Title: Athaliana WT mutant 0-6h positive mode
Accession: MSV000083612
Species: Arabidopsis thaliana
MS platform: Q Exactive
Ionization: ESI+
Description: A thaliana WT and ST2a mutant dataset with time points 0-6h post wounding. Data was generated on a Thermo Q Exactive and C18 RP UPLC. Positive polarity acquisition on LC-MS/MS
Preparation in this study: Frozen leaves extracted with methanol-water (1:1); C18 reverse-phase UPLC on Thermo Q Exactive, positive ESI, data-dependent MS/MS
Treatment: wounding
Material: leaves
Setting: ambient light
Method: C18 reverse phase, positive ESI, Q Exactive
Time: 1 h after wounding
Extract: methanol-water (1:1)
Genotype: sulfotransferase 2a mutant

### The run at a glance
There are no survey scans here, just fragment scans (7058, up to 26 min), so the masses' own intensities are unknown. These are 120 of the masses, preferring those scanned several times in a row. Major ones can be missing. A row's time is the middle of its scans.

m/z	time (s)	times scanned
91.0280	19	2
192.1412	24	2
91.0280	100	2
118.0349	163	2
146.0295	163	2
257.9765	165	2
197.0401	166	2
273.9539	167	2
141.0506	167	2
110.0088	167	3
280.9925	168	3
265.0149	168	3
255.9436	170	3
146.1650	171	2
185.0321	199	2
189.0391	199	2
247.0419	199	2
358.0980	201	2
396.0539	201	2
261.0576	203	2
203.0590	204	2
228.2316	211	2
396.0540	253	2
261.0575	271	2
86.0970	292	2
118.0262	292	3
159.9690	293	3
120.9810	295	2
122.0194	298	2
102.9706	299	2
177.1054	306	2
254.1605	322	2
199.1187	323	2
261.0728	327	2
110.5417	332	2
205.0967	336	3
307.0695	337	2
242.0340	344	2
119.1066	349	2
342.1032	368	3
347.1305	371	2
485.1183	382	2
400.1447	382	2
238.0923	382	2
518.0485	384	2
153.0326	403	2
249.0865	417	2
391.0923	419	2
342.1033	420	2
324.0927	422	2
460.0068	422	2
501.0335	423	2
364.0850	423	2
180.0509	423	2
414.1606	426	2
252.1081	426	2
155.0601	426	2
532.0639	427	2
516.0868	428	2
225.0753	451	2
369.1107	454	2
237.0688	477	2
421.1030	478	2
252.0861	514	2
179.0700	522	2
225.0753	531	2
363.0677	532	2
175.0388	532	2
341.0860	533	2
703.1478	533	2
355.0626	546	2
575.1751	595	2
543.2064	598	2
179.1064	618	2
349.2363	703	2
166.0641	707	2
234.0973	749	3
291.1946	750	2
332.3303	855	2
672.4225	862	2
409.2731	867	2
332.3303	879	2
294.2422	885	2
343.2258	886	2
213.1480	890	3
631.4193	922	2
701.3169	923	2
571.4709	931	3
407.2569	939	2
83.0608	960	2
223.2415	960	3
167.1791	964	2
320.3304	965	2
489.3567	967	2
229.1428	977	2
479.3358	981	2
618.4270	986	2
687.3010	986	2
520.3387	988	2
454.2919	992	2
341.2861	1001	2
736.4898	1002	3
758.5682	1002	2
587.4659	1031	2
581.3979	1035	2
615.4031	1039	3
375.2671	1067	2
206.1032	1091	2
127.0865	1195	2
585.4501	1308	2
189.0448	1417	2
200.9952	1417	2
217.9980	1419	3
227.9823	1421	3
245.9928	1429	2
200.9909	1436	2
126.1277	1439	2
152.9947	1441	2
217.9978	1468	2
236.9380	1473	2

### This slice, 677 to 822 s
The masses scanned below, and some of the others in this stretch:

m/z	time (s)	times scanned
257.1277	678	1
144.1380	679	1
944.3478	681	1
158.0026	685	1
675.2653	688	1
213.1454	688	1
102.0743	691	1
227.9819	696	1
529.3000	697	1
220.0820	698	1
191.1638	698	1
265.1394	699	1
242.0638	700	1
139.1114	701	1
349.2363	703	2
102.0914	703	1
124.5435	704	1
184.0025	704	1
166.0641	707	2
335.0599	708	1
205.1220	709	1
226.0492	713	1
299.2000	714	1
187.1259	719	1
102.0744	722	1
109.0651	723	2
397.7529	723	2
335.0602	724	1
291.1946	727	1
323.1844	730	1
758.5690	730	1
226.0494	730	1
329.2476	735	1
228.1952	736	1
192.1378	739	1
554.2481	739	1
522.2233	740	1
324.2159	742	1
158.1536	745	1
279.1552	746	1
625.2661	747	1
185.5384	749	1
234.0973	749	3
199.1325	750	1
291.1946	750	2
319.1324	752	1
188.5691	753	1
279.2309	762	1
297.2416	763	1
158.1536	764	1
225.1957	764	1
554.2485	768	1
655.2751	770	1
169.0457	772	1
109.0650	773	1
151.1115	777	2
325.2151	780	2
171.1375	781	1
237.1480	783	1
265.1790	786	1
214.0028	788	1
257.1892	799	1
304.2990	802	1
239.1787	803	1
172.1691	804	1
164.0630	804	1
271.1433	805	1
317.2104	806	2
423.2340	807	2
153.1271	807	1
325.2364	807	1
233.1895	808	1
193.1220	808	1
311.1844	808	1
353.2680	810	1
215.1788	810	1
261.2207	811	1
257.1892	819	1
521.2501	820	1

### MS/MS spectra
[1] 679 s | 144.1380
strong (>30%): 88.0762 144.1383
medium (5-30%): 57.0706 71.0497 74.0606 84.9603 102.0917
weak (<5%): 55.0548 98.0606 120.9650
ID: C8H18NO+; most likely C8H17NO as [M+H]+. No structure assigned. (p = 0.94).
Assigned peaks:
  144.1383 precursor
  102.0917 C5H12NO+
  88.0762 C4H10NO+
  74.0606 C3H8NO+
  71.0497 C4H7O+
  57.0706 C4H9+
  55.0548 C4H7+
Candidates for C8H17NO [M+H]+, with the chance of each:
  Octanamide, CCCCCCCC(N)=O: 29%
  not listed: 71%

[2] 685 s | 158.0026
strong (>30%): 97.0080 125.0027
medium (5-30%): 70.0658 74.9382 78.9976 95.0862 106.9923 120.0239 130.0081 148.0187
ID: Unknown.

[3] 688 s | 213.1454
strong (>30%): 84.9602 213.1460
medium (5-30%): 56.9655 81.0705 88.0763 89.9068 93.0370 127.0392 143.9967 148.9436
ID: Not annotated.

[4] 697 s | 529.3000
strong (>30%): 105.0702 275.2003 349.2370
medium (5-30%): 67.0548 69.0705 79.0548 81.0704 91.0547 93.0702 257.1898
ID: C27H45O10+; most likely C27H44O10 as [M+H]+. No structure assigned. (p = 0.79). Class: Fatty Acyls.
Assigned peaks:
  349.2370 C21H33O4+
  275.2003 C18H27O2+
  257.1898 C18H25O+
  105.0702 C8H9+
  93.0702 C7H9+
  91.0547 C7H7+
  81.0704 C6H9+
  79.0548 C6H7+
  69.0705 C5H9+
  67.0548 C5H7+

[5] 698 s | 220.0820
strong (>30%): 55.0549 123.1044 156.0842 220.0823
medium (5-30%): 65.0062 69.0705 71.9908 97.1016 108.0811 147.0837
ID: [M+H]+ of 7-Methylsulfinylheptyl isothiocyanate (C9H17NOS2); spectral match. CS(=O)CCCCCCCN=C=S.
Assigned peaks:
  220.0823 precursor
  156.0842 C8H14NS+ (*CCCCCCCN=C=S)
  147.0837 C7H15OS+ (*CCCCCCS(C)=O)
  108.0811 C7H10N+
  97.1016 C7H13+
  71.9908 C2H2NS+
  69.0705 C5H9+
  65.0062 CH5OS+
  55.0549 C4H7+

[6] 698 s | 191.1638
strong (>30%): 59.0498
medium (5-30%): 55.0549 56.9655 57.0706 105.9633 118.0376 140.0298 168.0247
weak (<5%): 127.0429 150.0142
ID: C10H23O3+; most likely C10H22O3 as [M+H]+. No structure assigned. (p = 0.93).
Assigned peaks:
  59.0498 C3H7O+
  57.0706 C4H9+
  55.0549 C4H7+

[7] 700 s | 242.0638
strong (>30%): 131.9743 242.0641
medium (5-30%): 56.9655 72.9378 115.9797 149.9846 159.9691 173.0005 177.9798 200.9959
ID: Appears at about the same time as scan 5, and together they fit one molecule, C9H17NOS2, as [M+H]+ there and [M+Na]+ here. That would make the ion C9H17NNaOS2+.

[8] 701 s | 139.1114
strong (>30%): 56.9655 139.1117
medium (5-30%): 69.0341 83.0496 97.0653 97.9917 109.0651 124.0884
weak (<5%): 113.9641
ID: C9H15O+; most likely C9H14O as [M+H]+. No structure assigned. Much of the strong signal is not assigned to this ion.

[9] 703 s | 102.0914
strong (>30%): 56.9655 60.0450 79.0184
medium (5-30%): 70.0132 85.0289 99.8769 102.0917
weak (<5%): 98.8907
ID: Tentative composition C5H12NO+. This spectrum alone may not be enough to confirm it. Much of the strong signal is not assigned to this ion.

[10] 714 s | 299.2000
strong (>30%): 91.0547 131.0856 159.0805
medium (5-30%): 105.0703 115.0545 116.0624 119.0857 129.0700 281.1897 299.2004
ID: Ion formula C20H27O2+; adduct and structure open. (p = 1.00).
Assigned peaks:
  299.2004 precursor
  281.1897 C20H25O+
  159.0805 C11H11O+
  131.0856 C10H11+
  129.0700 C10H9+
  119.0857 C9H11+
  116.0624 C9H8+•
  115.0545 C9H7+
  105.0703 C8H9+
  91.0547 C7H7+

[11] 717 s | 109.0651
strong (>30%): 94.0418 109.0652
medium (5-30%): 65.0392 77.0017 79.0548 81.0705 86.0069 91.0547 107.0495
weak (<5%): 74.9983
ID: C7H9O+; most likely C7H8O as [M+H]+. No structure assigned. (p = 0.97).
Assigned peaks:
  109.0652 precursor
  94.0418 C6H6O+•
  91.0547 C7H7+
  81.0705 C6H9+
  79.0548 C6H7+
  65.0392 C5H5+
Candidates for C7H8O [M+H]+, with the chance of each:
  O-Cresol, Cc1ccccc1O: 22%
  p-cresol, Cc1ccc(O)cc1: 6%
  Cc1cccc(O)c1: 4%
  not listed: 68%

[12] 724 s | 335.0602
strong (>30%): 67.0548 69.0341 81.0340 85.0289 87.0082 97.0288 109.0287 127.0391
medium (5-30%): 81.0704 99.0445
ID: Tentative composition C12H15O11+. (p = 0.72).
Assigned peaks:
  127.0391 C6H7O3+
  109.0287 C6H5O2+
  99.0445 C5H7O2+
  97.0288 C5H5O2+
  87.0082 C3H3O3+
  85.0289 C4H5O2+
  81.0704 C6H9+
  81.0340 C5H5O+
  69.0341 C4H5O+
  67.0548 C5H7+
Candidates for C12H16O12 [M+H-H2O]+, with the chance of each:
  O=C(O)CC(=O)OCC1OC(OC(=O)CC(=O)O)C(O)C(O)C1O (in silico): 11%
  not listed: 89%

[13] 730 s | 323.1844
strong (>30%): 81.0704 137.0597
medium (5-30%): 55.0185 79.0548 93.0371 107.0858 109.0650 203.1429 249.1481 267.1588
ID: C18H27O5+; most likely C18H26O5 as [M+H]+. No structure assigned. (p = 0.85).
Assigned peaks:
  267.1588 C15H23O4+
  203.1429 C14H19O+
  137.0597 C8H9O2+
  109.0650 C7H9O+
  107.0858 C8H11+
  81.0704 C6H9+
  79.0548 C6H7+
  55.0185 C3H3O+

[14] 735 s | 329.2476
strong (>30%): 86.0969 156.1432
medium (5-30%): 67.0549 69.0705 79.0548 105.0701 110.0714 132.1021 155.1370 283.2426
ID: Neutral losses: CH2O2 to 283.2426. Fragments with one fitting formula: 110.0714 C5H8N3+, 105.0701 C8H9+, 86.0969 C5H12N+, 79.0548 C6H7+, 69.0705 C5H9+, 67.0549 C5H7+.

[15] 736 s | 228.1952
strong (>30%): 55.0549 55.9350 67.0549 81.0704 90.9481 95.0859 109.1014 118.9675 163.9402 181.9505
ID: Ion formula C13H26NO2+; adduct and structure open. (p = 0.96).
Assigned peaks:
  109.1014 C8H13+
  95.0859 C7H11+
  81.0704 C6H9+
  67.0549 C5H7+
  55.0549 C4H7+

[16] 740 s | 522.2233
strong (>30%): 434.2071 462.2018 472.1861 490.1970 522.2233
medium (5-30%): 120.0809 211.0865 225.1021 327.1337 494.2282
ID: C28H32N3O7+; most likely C28H31N3O7 as [M+H]+. No structure assigned. (p = 0.90).
Assigned peaks:
  522.2233 precursor
  494.2282 C27H32N3O6+
  490.1970 C27H28N3O6+
  472.1861 C27H26N3O5+
  462.2018 C26H28N3O5+
  434.2071 C25H28N3O4+
  327.1337 C18H19N2O4+
  225.1021 C14H13N2O+
  211.0865 C13H11N2O+
  120.0809 C8H10N+

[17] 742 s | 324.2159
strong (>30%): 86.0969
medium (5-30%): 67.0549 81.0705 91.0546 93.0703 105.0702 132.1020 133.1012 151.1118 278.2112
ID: Formula C18H29NO4, ion [M+H]+. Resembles JA-L-Ile (CCC=CCC1C(=O)CCC1CC(=O)NC(C(=O)O)C(C)CC) but not peak for peak; possibly an isomer.
Assigned peaks:
  278.2112 C17H28NO2+
  151.1118 C10H15O+
  133.1012 C10H13+
  132.1020 C6H14NO2+
  105.0702 C8H9+
  93.0703 C7H9+
  91.0546 C7H7+
  86.0969 C5H12N+
  81.0705 C6H9+
  67.0549 C5H7+

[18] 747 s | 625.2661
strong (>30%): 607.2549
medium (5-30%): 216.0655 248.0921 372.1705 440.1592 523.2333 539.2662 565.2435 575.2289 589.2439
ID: No confident match or formula.

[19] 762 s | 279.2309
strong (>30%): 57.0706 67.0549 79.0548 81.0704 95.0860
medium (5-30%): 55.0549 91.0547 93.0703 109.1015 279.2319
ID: Ion formula C18H31O2+; adduct and structure open. (p = 1.00). Class: Fatty Acyls.
Assigned peaks:
  279.2319 precursor
  109.1015 C8H13+
  95.0860 C7H11+
  93.0703 C7H9+
  91.0547 C7H7+
  81.0704 C6H9+
  79.0548 C6H7+
  67.0549 C5H7+
  57.0706 C4H9+
  55.0549 C4H7+

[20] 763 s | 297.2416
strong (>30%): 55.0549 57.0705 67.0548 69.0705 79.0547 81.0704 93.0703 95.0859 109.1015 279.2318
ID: Ion formula C18H33O3+; adduct and structure open. (p = 1.00).
Assigned peaks:
  279.2318 C18H31O2+
  109.1015 C8H13+
  95.0859 C7H11+
  93.0703 C7H9+
  81.0704 C6H9+
  79.0547 C6H7+
  69.0705 C5H9+
  67.0548 C5H7+
  57.0705 C4H9+
  55.0549 C4H7+

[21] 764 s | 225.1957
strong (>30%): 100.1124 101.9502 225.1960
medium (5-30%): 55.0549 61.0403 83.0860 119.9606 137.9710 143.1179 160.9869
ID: Ion formula C13H25N2O+; adduct and structure open.

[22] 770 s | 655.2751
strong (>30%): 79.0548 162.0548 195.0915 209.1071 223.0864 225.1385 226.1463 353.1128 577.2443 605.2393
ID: Tentative composition C36H39N4O8+. (p = 0.59).
Assigned peaks:
  605.2393 C35H33N4O6+
  353.1128 C19H17N2O5+
  226.1463 C15H18N2+•
  225.1385 C15H17N2+
  223.0864 C14H11N2O+
  209.1071 C14H13N2+
  195.0915 C13H11N2+
  162.0548 C9H8NO2+
  79.0548 C6H7+

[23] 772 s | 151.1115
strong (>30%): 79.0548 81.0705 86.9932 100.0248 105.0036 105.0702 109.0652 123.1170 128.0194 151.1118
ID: Ion formula C10H15O+; adduct and structure open. (p = 0.95).
Assigned peaks:
  151.1118 precursor
  123.1170 C9H15+
  109.0652 C7H9O+
  105.0702 C8H9+
  81.0705 C6H9+
  79.0548 C6H7+

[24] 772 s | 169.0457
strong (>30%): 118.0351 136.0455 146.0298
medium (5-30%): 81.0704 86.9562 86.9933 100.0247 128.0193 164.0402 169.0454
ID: Unknown.

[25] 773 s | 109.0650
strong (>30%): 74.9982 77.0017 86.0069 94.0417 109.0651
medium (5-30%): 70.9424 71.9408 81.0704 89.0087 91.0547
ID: C7H9O+; most likely C7H8O as [M+H]+. No structure assigned. Much of the strong signal is not assigned to this ion.

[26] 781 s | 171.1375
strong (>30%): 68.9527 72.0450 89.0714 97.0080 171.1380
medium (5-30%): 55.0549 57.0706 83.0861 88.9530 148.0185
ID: C10H19O2+; most likely C10H18O2 as [M+H]+. No structure assigned. Much of the strong signal is not assigned to this ion.

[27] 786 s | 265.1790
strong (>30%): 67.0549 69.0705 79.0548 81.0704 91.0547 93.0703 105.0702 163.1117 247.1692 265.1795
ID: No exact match. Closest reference: Dihydroartemisinin, CC1CCC2C(C)C(O)OC3OC4(C)CCC1C32OO4 ([M+H-H2O]+ 267.1591), shifted by -1.9793 (+CH2 -O). Ion formula C16H25O3+. The scaffold is a hypothesis.
Assigned peaks:
  265.1795 precursor
  247.1692 C16H23O2+
  163.1117 C11H15O+
  105.0702 C8H9+
  93.0703 C7H9+
  91.0547 C7H7+
  81.0704 C6H9+
  79.0548 C6H7+
  69.0705 C5H9+
  67.0549 C5H7+

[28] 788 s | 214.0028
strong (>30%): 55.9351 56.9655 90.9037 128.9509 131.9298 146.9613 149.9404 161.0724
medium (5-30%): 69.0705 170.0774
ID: Reads as inorganic or metal-containing ion. (p = 0.80)

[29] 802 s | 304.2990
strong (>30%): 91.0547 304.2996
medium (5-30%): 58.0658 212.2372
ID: [M]+ of C21H38N: Benzododecinium, CCCCCCCCCCCC[N+](C)(C)Cc1ccccc1, or an isomer much like it. (p = 0.96). Class: Benzene and substituted derivatives.
Assigned peaks:
  304.2996 precursor
  212.2372 C14H30N+
  91.0547 C7H7+
  58.0658 C3H8N+
Candidates for C21H38N [M]+, with the chance of each:
  Benzododecinium, CCCCCCCCCCCC[N+](C)(C)Cc1ccccc1: 48%
  not listed: 52%

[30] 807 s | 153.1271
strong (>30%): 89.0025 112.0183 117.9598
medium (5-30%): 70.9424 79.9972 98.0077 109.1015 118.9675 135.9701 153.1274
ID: C10H17O+; most likely C10H16O as [M+H]+. No structure assigned. Much of the strong signal is not assigned to this ion.

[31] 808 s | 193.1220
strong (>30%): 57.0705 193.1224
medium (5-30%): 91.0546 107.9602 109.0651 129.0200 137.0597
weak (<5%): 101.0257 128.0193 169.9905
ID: Ion formula C12H17O2+; adduct and structure open. (p = 1.00).
Assigned peaks:
  193.1224 precursor
  137.0597 C8H9O2+
  109.0651 C7H9O+
  91.0546 C7H7+
  57.0705 C4H9+
Candidates for C12H16O2 [M+H]+, with the chance of each:
  Isobutyl phenylacetate, CC(C)COC(=O)Cc1ccccc1: 9%
  Cc1ccc(OC(=O)CC(C)C)cc1: 5%
  not listed: 86%

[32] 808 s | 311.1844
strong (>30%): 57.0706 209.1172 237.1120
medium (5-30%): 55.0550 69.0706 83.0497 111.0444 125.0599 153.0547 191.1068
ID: C17H27O5+; most likely C17H26O5 as [M+H]+. No structure assigned. (p = 0.87).
Assigned peaks:
  237.1120 C13H17O4+
  209.1172 C12H17O3+
  191.1068 C12H15O2+
  153.0547 C8H9O3+
  125.0599 C7H9O2+
  111.0444 C6H7O2+
  83.0497 C5H7O+
  69.0706 C5H9+
  57.0706 C4H9+
  55.0550 C4H7+

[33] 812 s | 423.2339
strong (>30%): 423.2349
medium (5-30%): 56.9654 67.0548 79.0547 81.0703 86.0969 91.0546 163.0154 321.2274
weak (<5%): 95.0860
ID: Fragments with one fitting formula: 95.0860 C7H11+, 91.0546 C7H7+, 86.0969 C5H12N+, 81.0703 C6H9+, 79.0547 C6H7+, 67.0548 C5H7+.

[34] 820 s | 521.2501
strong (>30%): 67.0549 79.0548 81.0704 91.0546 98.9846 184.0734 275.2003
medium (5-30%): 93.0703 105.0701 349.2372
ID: Fragments with one fitting formula: 105.0701 C8H9+, 93.0703 C7H9+, 91.0546 C7H7+, 81.0704 C6H9+, 79.0548 C6H7+, 67.0549 C5H7+.

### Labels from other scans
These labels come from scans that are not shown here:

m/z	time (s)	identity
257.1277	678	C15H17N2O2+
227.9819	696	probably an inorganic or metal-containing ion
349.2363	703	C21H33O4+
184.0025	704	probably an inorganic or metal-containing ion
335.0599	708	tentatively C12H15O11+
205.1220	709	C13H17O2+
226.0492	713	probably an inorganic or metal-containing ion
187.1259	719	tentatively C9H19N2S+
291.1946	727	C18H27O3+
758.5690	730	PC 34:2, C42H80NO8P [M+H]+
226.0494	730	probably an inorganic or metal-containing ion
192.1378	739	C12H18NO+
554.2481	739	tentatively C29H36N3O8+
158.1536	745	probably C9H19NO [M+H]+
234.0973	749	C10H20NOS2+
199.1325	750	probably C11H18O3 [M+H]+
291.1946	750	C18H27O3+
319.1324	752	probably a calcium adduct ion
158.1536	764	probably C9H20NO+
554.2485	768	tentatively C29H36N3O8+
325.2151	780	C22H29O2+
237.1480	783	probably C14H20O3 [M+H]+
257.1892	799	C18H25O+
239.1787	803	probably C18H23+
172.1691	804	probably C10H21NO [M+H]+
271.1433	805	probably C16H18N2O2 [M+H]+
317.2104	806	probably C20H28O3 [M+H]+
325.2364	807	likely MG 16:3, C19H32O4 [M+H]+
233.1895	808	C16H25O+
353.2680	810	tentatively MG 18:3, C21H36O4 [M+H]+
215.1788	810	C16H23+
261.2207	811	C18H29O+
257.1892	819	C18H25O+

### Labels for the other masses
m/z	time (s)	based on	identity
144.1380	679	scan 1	probably C8H17NO [M+H]+
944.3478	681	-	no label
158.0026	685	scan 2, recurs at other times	no label (perhaps background, or a peak's tail)
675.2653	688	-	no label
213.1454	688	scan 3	no label
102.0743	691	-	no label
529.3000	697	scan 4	probably C27H44O10 [M+H]+
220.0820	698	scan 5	putatively 7-Methylsulfinylheptyl isothiocyanate, C9H17NOS2 [M+H]+
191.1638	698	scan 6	probably C10H22O3 [M+H]+
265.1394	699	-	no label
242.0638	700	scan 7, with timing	probably [M+Na]+ of the molecule that gives 220.0820 (putatively 7-Methylsulfinylheptyl isothiocyanate)
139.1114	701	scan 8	probably C9H14O [M+H]+ (the spectrum may be mixed)
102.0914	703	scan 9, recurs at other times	tentatively C5H12NO+ (the spectrum may be mixed) (perhaps background, or a peak's tail)
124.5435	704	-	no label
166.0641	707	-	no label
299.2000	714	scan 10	C20H27O2+
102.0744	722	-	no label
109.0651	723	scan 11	probably C7H8O [M+H]+
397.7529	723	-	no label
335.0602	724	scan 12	tentatively C12H15O11+
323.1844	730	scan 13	probably C18H26O5 [M+H]+
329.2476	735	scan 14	no label
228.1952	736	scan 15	C13H26NO2+
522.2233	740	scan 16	probably C28H31N3O7 [M+H]+
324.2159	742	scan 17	tentatively JA-L-Ile or an isomer, C18H29NO4 [M+H]+
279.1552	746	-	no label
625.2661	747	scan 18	no label
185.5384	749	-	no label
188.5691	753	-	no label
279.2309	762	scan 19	C18H31O2+
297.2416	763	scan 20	C18H33O3+
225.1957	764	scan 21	probably C13H25N2O+
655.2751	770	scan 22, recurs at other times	tentatively C36H39N4O8+ (perhaps background, or a peak's tail)
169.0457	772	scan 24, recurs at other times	no label (perhaps background, or a peak's tail)
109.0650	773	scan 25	probably C7H8O [M+H]+ (the spectrum may be mixed)
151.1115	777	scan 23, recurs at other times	C10H15O+ (perhaps background, or a peak's tail)
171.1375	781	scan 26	probably C10H18O2 [M+H]+ (the spectrum may be mixed)
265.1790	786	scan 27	C16H25O3+
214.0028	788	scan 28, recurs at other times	probably an inorganic or metal-containing ion (perhaps background, or a peak's tail)
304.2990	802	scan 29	Benzododecinium or an isomer, C21H38N [M]+, usually a lab contaminant
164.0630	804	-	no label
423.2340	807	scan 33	no label
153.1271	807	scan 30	probably C10H16O [M+H]+ (the spectrum may be mixed)
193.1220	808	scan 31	C12H17O2+
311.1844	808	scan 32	probably C17H26O5 [M+H]+
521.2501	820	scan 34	no label

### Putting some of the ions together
- At 698 s, 2 masses probably come from one molecule, putatively 7-Methylsulfinylheptyl isothiocyanate (C9H17NOS2): 220.0820 [M+H]+ and 242.0638 [M+Na]+.